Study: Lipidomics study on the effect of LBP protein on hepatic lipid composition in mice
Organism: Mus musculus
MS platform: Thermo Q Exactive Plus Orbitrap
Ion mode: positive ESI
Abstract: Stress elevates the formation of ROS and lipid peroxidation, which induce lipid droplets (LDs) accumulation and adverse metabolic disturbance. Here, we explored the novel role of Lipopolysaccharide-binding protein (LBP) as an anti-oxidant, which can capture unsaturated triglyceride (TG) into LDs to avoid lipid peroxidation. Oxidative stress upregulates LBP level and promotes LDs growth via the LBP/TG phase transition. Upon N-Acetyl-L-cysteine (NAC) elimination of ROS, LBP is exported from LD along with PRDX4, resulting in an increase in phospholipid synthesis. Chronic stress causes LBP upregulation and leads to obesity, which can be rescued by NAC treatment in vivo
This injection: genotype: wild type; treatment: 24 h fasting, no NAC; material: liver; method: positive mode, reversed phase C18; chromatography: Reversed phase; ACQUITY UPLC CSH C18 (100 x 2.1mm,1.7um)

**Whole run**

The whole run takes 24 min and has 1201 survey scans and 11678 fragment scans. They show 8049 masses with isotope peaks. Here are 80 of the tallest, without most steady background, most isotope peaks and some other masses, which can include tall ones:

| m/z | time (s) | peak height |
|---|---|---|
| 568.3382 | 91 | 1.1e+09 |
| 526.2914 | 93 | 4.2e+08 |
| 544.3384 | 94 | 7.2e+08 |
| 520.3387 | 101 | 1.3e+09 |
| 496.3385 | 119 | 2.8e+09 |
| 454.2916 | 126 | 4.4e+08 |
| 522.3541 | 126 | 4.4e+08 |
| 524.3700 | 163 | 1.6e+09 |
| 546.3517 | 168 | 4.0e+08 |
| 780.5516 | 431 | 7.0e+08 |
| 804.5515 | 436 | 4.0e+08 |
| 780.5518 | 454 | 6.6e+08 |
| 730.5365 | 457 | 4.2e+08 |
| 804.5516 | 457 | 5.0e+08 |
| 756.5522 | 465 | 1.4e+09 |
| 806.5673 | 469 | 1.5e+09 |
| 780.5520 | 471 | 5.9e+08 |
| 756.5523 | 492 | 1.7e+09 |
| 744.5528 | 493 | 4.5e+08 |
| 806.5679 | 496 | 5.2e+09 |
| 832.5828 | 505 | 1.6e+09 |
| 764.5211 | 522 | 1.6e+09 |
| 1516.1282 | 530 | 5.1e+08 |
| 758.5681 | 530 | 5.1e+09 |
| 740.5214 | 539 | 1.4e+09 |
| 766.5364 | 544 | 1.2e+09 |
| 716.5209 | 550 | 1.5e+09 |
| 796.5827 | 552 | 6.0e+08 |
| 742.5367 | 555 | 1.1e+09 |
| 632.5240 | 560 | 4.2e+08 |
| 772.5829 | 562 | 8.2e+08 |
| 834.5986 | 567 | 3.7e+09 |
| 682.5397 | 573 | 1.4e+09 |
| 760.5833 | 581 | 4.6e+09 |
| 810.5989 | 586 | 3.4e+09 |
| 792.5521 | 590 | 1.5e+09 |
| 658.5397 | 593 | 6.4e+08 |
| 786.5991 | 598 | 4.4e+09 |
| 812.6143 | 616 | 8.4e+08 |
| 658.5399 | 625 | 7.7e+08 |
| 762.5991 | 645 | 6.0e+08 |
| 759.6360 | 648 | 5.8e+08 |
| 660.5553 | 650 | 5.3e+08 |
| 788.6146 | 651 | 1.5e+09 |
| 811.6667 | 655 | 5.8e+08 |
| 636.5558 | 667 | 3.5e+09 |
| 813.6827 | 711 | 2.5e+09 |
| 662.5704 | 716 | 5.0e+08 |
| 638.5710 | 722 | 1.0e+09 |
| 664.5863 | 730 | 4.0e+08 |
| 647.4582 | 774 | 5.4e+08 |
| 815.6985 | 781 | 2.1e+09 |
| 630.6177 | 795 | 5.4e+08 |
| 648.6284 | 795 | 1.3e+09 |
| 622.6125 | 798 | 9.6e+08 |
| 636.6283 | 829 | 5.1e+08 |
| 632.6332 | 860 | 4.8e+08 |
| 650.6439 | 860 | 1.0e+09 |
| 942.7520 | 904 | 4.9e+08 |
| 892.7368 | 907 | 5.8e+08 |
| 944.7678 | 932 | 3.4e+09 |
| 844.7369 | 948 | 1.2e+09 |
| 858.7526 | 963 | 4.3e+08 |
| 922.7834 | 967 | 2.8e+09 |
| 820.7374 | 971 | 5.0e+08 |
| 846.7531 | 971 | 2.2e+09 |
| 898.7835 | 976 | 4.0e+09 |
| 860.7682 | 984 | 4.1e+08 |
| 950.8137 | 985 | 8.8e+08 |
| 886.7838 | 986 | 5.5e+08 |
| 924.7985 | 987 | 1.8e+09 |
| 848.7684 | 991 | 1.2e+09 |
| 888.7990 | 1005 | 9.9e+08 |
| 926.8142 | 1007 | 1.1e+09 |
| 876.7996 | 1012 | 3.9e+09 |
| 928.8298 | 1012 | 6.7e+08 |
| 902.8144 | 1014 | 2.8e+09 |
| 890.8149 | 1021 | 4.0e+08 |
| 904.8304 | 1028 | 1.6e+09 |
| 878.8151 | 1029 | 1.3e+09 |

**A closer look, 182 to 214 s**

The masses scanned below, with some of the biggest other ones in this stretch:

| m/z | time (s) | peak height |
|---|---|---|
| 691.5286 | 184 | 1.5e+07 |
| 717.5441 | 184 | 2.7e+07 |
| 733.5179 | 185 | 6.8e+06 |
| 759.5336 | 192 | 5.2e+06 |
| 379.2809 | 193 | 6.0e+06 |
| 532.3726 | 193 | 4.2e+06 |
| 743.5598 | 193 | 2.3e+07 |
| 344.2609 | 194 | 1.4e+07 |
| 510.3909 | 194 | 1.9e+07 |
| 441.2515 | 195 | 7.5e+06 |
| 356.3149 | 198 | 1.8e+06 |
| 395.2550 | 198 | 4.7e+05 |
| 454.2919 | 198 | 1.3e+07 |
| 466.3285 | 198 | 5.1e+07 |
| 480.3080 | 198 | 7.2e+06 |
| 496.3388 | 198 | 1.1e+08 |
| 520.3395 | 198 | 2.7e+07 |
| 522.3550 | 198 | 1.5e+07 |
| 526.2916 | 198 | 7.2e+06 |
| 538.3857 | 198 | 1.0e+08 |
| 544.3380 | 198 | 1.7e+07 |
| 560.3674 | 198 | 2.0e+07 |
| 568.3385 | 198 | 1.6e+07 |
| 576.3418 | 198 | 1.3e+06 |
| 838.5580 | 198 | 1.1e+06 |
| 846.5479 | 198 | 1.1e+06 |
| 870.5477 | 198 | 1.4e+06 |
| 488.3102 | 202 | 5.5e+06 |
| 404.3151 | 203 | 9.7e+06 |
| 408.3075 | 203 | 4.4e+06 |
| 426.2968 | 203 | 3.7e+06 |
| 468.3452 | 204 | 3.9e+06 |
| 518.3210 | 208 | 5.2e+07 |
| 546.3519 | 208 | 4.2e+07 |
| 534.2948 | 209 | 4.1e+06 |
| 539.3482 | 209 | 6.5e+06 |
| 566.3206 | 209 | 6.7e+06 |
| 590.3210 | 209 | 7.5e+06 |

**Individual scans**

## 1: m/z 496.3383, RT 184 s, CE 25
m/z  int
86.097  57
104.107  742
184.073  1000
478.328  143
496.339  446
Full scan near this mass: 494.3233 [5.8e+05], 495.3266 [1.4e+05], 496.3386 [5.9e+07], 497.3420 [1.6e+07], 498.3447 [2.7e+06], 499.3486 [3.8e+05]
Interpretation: [M+H]+ of LPC 16:0, C24H50NO7P (rule-based lipid annotation).
Annotated peaks:
m/z 86.097 C5H12N+
m/z 104.107 C5H14NO+
m/z 184.073 C5H15NO4P+
m/z 478.328 C24H49NO6P+ (H2O lost)
m/z 496.339 C24H51NO7P+ precursor

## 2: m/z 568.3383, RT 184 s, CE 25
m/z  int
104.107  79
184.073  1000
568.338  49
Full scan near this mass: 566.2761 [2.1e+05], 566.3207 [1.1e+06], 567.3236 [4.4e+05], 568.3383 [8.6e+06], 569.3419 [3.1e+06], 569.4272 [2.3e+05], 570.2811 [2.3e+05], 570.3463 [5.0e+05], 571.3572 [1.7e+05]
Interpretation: LPC 22:6, C30H50NO7P, [M+H]+; lysophosphatidylcholine by its class-specific fragments.
Annotated peaks:
m/z 104.107 C5H14NO+
m/z 184.073 C5H15NO4P+
m/z 568.338 C30H51NO7P+ precursor

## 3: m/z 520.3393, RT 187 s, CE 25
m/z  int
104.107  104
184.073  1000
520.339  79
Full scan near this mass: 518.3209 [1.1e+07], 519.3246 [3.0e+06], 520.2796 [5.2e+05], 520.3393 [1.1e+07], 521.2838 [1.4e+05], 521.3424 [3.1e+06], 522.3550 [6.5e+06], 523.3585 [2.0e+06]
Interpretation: lysophosphatidylcholine; LPC 18:2; C26H50NO7P; [M+H]+.
Annotated peaks:
m/z 104.107 C5H14NO+
m/z 184.073 C5H15NO4P+
m/z 520.339 C26H51NO7P+ precursor

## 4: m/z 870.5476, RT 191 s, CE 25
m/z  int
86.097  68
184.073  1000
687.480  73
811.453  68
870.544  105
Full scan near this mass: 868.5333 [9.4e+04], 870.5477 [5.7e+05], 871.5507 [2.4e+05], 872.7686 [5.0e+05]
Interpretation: Tentative composition C46H81NO12P+. Confidence 0.76.
Candidates, with the chance of each:
CCCCCC(O)C=CC1C(=O)CC(O)C1CCCCCCC(=O)OC(COC(=O)CCCCCCCCc1oc(CCC)c(C)c1C)COP(=O)(O)OCC[N+](C)(C)C as [M+H]+: 15%
CCCCCC(O)C=CC1C(=O)CC(O)C1CCCCCCC(=O)OCC(COP(=O)(O)OCC[N+](C)(C)C)OC(=O)CCCCCCCCc1oc(CCC)c(C)c1C as [M+H]+: 8%
CCC=CCC(C=CC1C2CC(OO2)C1CC=CCCCC(=O)OC(COC(=O)CCCCCCCC=CCCCCCCCC)COP(=O)([O-])OCC[N+](C)(C)C)OO as [M+H]+: 3%
other: 74%
Annotated peaks:
m/z 86.097 C5H12N+
m/z 184.073 C5H15NO4P+
m/z 687.480 C34H72O11P+
m/z 870.544 C46H81NO12P+ precursor

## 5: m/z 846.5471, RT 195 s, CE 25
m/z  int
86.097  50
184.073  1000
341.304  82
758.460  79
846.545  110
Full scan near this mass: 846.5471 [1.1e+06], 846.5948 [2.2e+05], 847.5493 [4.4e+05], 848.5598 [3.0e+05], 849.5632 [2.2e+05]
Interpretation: Tentative composition C44H81NO12P+. This ion alone may not settle the call. Confidence 0.62.
Annotated peaks:
m/z 86.097 C5H12N+
m/z 184.073 C5H15NO4P+
m/z 758.460 C39H69NO11P+ (C5H12O lost)
m/z 846.545 C44H81NO12P+ precursor

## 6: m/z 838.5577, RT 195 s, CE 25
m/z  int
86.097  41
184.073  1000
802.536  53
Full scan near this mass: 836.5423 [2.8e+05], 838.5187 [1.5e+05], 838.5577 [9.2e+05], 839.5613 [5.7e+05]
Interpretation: Ion C46H81NO10P+, likely [M+H]+ of C46H80NO10P; structure open. Confidence 0.88. Likely class: Glycerophospholipids.
Annotated peaks:
m/z 86.097 C5H12N+
m/z 184.073 C5H15NO4P+
m/z 802.536 C46H77NO8P+ (2 H2O lost)

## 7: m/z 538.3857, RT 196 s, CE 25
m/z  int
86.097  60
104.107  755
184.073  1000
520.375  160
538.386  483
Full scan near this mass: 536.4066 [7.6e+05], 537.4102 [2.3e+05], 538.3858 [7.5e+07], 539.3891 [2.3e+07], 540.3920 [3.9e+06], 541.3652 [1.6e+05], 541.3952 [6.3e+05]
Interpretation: Lipid: LPC 19:0 (C27H56NO7P, [M+H]+).
Annotated peaks:
m/z 86.097 C5H12N+
m/z 104.107 C5H14NO+
m/z 184.073 C5H15NO4P+
m/z 520.375 C27H55NO6P+ (H2O lost)
m/z 538.386 C27H57NO7P+ precursor

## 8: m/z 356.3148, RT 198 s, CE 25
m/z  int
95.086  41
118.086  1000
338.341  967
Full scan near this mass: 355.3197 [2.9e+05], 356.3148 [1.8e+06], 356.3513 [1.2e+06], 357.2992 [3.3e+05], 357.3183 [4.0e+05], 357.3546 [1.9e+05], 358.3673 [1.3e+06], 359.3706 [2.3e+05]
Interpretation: Likely N-Palmitoyl valine, CCCCCCCCCCCCCCCC(=O)NC(C(=O)O)C(C)C or a close isomer (C21H41NO3, [M+H]+). Confidence 0.73. Likely class: Carboxylic acids and derivatives.
Candidates for C21H41NO3 [M+H]+, with the chance of each:
N-Palmitoyl valine, CCCCCCCCCCCCCCCC(=O)NC(C(=O)O)C(C)C: 29%
other: 71%
Annotated peaks:
m/z 95.086 C7H11+
m/z 118.086 C5H12NO2+

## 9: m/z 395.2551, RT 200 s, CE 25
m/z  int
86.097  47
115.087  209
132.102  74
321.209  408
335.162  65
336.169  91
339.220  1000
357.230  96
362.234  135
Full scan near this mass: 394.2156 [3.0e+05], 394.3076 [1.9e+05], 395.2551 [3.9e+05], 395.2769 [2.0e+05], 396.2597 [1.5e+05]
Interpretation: Tentative composition C24H36NaO3+. This ion alone may not settle the call. Much of the strong signal is not assigned to this ion.

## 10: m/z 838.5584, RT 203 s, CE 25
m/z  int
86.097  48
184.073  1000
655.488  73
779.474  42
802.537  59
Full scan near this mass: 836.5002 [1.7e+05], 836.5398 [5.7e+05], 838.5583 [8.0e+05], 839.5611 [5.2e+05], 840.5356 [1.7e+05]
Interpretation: Ion C46H81NO10P+, likely [M+H]+ of C46H80NO10P; structure open. Confidence 0.85. Likely class: Glycerophospholipids. A better scan would help confirm this.
Annotated peaks:
m/z 86.097 C5H12N+
m/z 184.073 C5H15NO4P+
m/z 655.488 C41H68O4P+
m/z 802.537 C46H77NO8P+ (2 H2O lost)

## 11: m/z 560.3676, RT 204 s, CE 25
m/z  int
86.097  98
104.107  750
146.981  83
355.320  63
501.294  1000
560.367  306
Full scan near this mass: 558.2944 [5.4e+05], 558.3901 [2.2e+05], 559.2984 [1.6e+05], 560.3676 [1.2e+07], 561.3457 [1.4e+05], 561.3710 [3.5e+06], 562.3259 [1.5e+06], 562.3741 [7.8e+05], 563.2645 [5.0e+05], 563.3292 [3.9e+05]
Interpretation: Comes out with scan 7, and together they fit one molecule, C27H56NO7P, as [M+H]+ there and [M+Na]+ here. The ion is then C27H56NNaO7P+.
Annotated peaks:
m/z 86.097 C5H12N+
m/z 104.107 C5H14NO+
m/z 146.981 C2H5NaO4P+
m/z 355.320 C22H43O3+
m/z 501.294 C24H47NaO7P+ (C3H9N lost)
m/z 560.367 C27H56NNaO7P+ precursor

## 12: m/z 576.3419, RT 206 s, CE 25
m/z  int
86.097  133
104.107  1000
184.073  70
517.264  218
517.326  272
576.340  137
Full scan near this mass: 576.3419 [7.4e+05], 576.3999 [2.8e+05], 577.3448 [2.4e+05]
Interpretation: Appears at about the same time as scan 7, and the two masses fit one molecule, C27H56NO7P, as [M+H]+ there and [M+K]+ here. Tentatively the lipid LPC 19:0 (C27H56NO7P, [M+K]+). This ion alone may not settle the call. Confidence 0.51.
Annotated peaks:
m/z 86.097 C5H12N+
m/z 104.107 C5H14NO+
m/z 576.340 C27H56KNO7P+ precursor

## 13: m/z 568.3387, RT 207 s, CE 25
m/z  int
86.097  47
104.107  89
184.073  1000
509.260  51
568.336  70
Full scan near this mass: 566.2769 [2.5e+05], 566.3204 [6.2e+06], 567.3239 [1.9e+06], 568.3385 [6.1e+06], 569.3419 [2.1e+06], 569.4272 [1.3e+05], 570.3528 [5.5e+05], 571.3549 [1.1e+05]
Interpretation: Likely the lipid LPC 22:6 (C30H50NO7P, [M+H]+). Confidence 0.84.
Annotated peaks:
m/z 86.097 C5H12N+
m/z 104.107 C5H14NO+
m/z 184.073 C5H15NO4P+
m/z 568.336 C30H51NO7P+ precursor

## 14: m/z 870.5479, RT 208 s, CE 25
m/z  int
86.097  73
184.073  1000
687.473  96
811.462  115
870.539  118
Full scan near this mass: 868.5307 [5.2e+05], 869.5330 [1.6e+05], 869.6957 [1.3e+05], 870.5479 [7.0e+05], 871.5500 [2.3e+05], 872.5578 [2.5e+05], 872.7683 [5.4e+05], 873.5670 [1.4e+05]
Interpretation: Tentative composition C46H81NO12P+. Confidence 0.76.
Candidates, with the chance of each:
CCCCCC(O)C=CC1C(=O)CC(O)C1CCCCCCC(=O)OC(COC(=O)CCCCCCCCc1oc(CCC)c(C)c1C)COP(=O)(O)OCC[N+](C)(C)C as [M+H]+: 15%
CCCCCC(O)C=CC1C(=O)CC(O)C1CCCCCCC(=O)OCC(COP(=O)(O)OCC[N+](C)(C)C)OC(=O)CCCCCCCCc1oc(CCC)c(C)c1C as [M+H]+: 8%
CCC=CCC(C=CC1C2CC(OO2)C1CC=CCCCC(=O)OC(COC(=O)CCCCCCCC=CCCCCCCCC)COP(=O)([O-])OCC[N+](C)(C)C)OO as [M+H]+: 3%
other: 74%
Annotated peaks:
m/z 86.097 C5H12N+
m/z 184.073 C5H15NO4P+
m/z 687.473 C41H68O6P+

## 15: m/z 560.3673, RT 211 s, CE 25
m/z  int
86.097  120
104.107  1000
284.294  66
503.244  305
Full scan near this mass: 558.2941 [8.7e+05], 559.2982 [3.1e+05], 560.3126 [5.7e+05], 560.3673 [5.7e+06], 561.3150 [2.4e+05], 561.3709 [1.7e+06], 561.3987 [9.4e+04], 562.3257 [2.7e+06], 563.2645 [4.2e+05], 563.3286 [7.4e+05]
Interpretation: This mass peaks at the same time as that of scan 7, and the two masses fit one molecule, C27H56NO7P, as [M+H]+ there and [M+Na]+ here. Tentatively the lipid LPC 19:0 (C27H56NO7P, [M+Na]+). Confidence 0.60.
Annotated peaks:
m/z 86.097 C5H12N+
m/z 104.107 C5H14NO+
m/z 284.294 C18H38NO+

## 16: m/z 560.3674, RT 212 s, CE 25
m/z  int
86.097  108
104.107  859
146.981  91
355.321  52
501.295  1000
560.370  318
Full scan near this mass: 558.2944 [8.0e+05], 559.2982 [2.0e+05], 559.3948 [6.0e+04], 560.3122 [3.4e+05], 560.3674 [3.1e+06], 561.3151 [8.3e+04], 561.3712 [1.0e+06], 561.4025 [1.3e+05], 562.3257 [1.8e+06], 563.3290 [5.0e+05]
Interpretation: This mass peaks at the same time as that of scan 7, and together they fit one molecule, C27H56NO7P, as [M+H]+ there and [M+Na]+ here. The ion is then C27H56NNaO7P+.
Annotated peaks:
m/z 86.097 C5H12N+
m/z 104.107 C5H14NO+
m/z 146.981 C2H5NaO4P+
m/z 355.321 C22H43O3+
m/z 501.295 C24H47NaO7P+ (C3H9N lost)
m/z 560.370 C27H56NNaO7P+ precursor

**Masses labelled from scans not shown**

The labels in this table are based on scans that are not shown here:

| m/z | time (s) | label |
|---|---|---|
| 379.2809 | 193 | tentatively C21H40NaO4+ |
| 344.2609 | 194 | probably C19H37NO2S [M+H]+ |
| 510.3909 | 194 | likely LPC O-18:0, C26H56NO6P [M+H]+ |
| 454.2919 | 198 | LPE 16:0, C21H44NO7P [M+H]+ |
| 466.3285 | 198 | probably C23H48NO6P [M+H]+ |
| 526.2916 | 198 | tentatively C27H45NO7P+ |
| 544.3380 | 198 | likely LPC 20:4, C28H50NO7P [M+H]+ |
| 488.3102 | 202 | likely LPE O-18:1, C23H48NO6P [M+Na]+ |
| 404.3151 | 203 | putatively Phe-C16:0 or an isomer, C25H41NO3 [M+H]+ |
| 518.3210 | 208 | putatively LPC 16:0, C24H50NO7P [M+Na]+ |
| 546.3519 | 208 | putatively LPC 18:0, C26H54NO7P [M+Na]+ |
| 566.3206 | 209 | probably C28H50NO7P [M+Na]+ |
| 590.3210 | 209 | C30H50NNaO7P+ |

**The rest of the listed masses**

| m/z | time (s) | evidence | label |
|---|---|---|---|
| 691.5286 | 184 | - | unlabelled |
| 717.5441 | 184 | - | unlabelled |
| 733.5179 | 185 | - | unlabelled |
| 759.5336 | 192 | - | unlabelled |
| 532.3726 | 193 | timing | probably [M+Na]+ of the molecule that gives 510.3909 (likely LPC O-18:0) |
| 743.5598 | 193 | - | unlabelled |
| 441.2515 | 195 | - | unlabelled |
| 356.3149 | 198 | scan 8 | likely N-Palmitoyl valine or an isomer, C21H41NO3 [M+H]+ |
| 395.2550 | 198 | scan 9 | tentatively C24H36NaO3+ (the spectrum may be mixed) |
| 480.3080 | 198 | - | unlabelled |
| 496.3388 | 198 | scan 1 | LPC 16:0, C24H50NO7P [M+H]+ |
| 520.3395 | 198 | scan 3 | LPC 18:2, C26H50NO7P [M+H]+ |
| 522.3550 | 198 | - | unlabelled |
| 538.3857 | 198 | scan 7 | LPC 19:0, C27H56NO7P [M+H]+ |
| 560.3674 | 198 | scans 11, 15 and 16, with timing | probably [M+Na]+ of the molecule that gives 538.3857 (LPC 19:0) |
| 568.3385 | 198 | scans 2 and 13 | LPC 22:6, C30H50NO7P [M+H]+ |
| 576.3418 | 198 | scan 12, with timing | probably [M+K]+ of the molecule that gives 538.3857 (LPC 19:0) |
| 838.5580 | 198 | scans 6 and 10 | probably C46H80NO10P [M+H]+ |
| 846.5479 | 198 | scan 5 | tentatively C44H81NO12P+ |
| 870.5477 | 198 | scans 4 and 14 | tentatively C46H81NO12P+ |
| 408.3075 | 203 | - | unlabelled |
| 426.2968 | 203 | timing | probably [M+Na]+ of the molecule that gives 404.3151 (putatively Phe-C16:0 or an isomer) |
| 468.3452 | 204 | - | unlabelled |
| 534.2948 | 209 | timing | probably [M+K]+ of the molecule that gives 518.3210 (putatively LPC 16:0) |
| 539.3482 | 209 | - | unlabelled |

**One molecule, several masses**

- At 194 s, 2 masses probably come from one molecule, likely LPC O-18:0 (C26H56NO6P): 510.3909 [M+H]+ and 532.3726 [M+Na]+.
- At 198 s, 3 masses probably come from one molecule, LPC 19:0 (C27H56NO7P): 538.3857 [M+H]+, 560.3674 [M+Na]+ and 576.3418 [M+K]+.
- At 203 s, 2 masses probably come from one molecule, putatively Phe-C16:0 or an isomer (C25H41NO3): 404.3151 [M+H]+ and 426.2968 [M+Na]+.
- At 208 s, 2 masses probably come from one molecule, putatively LPC 16:0 (C24H50NO7P): 518.3210 [M+Na]+ and 534.2948 [M+K]+.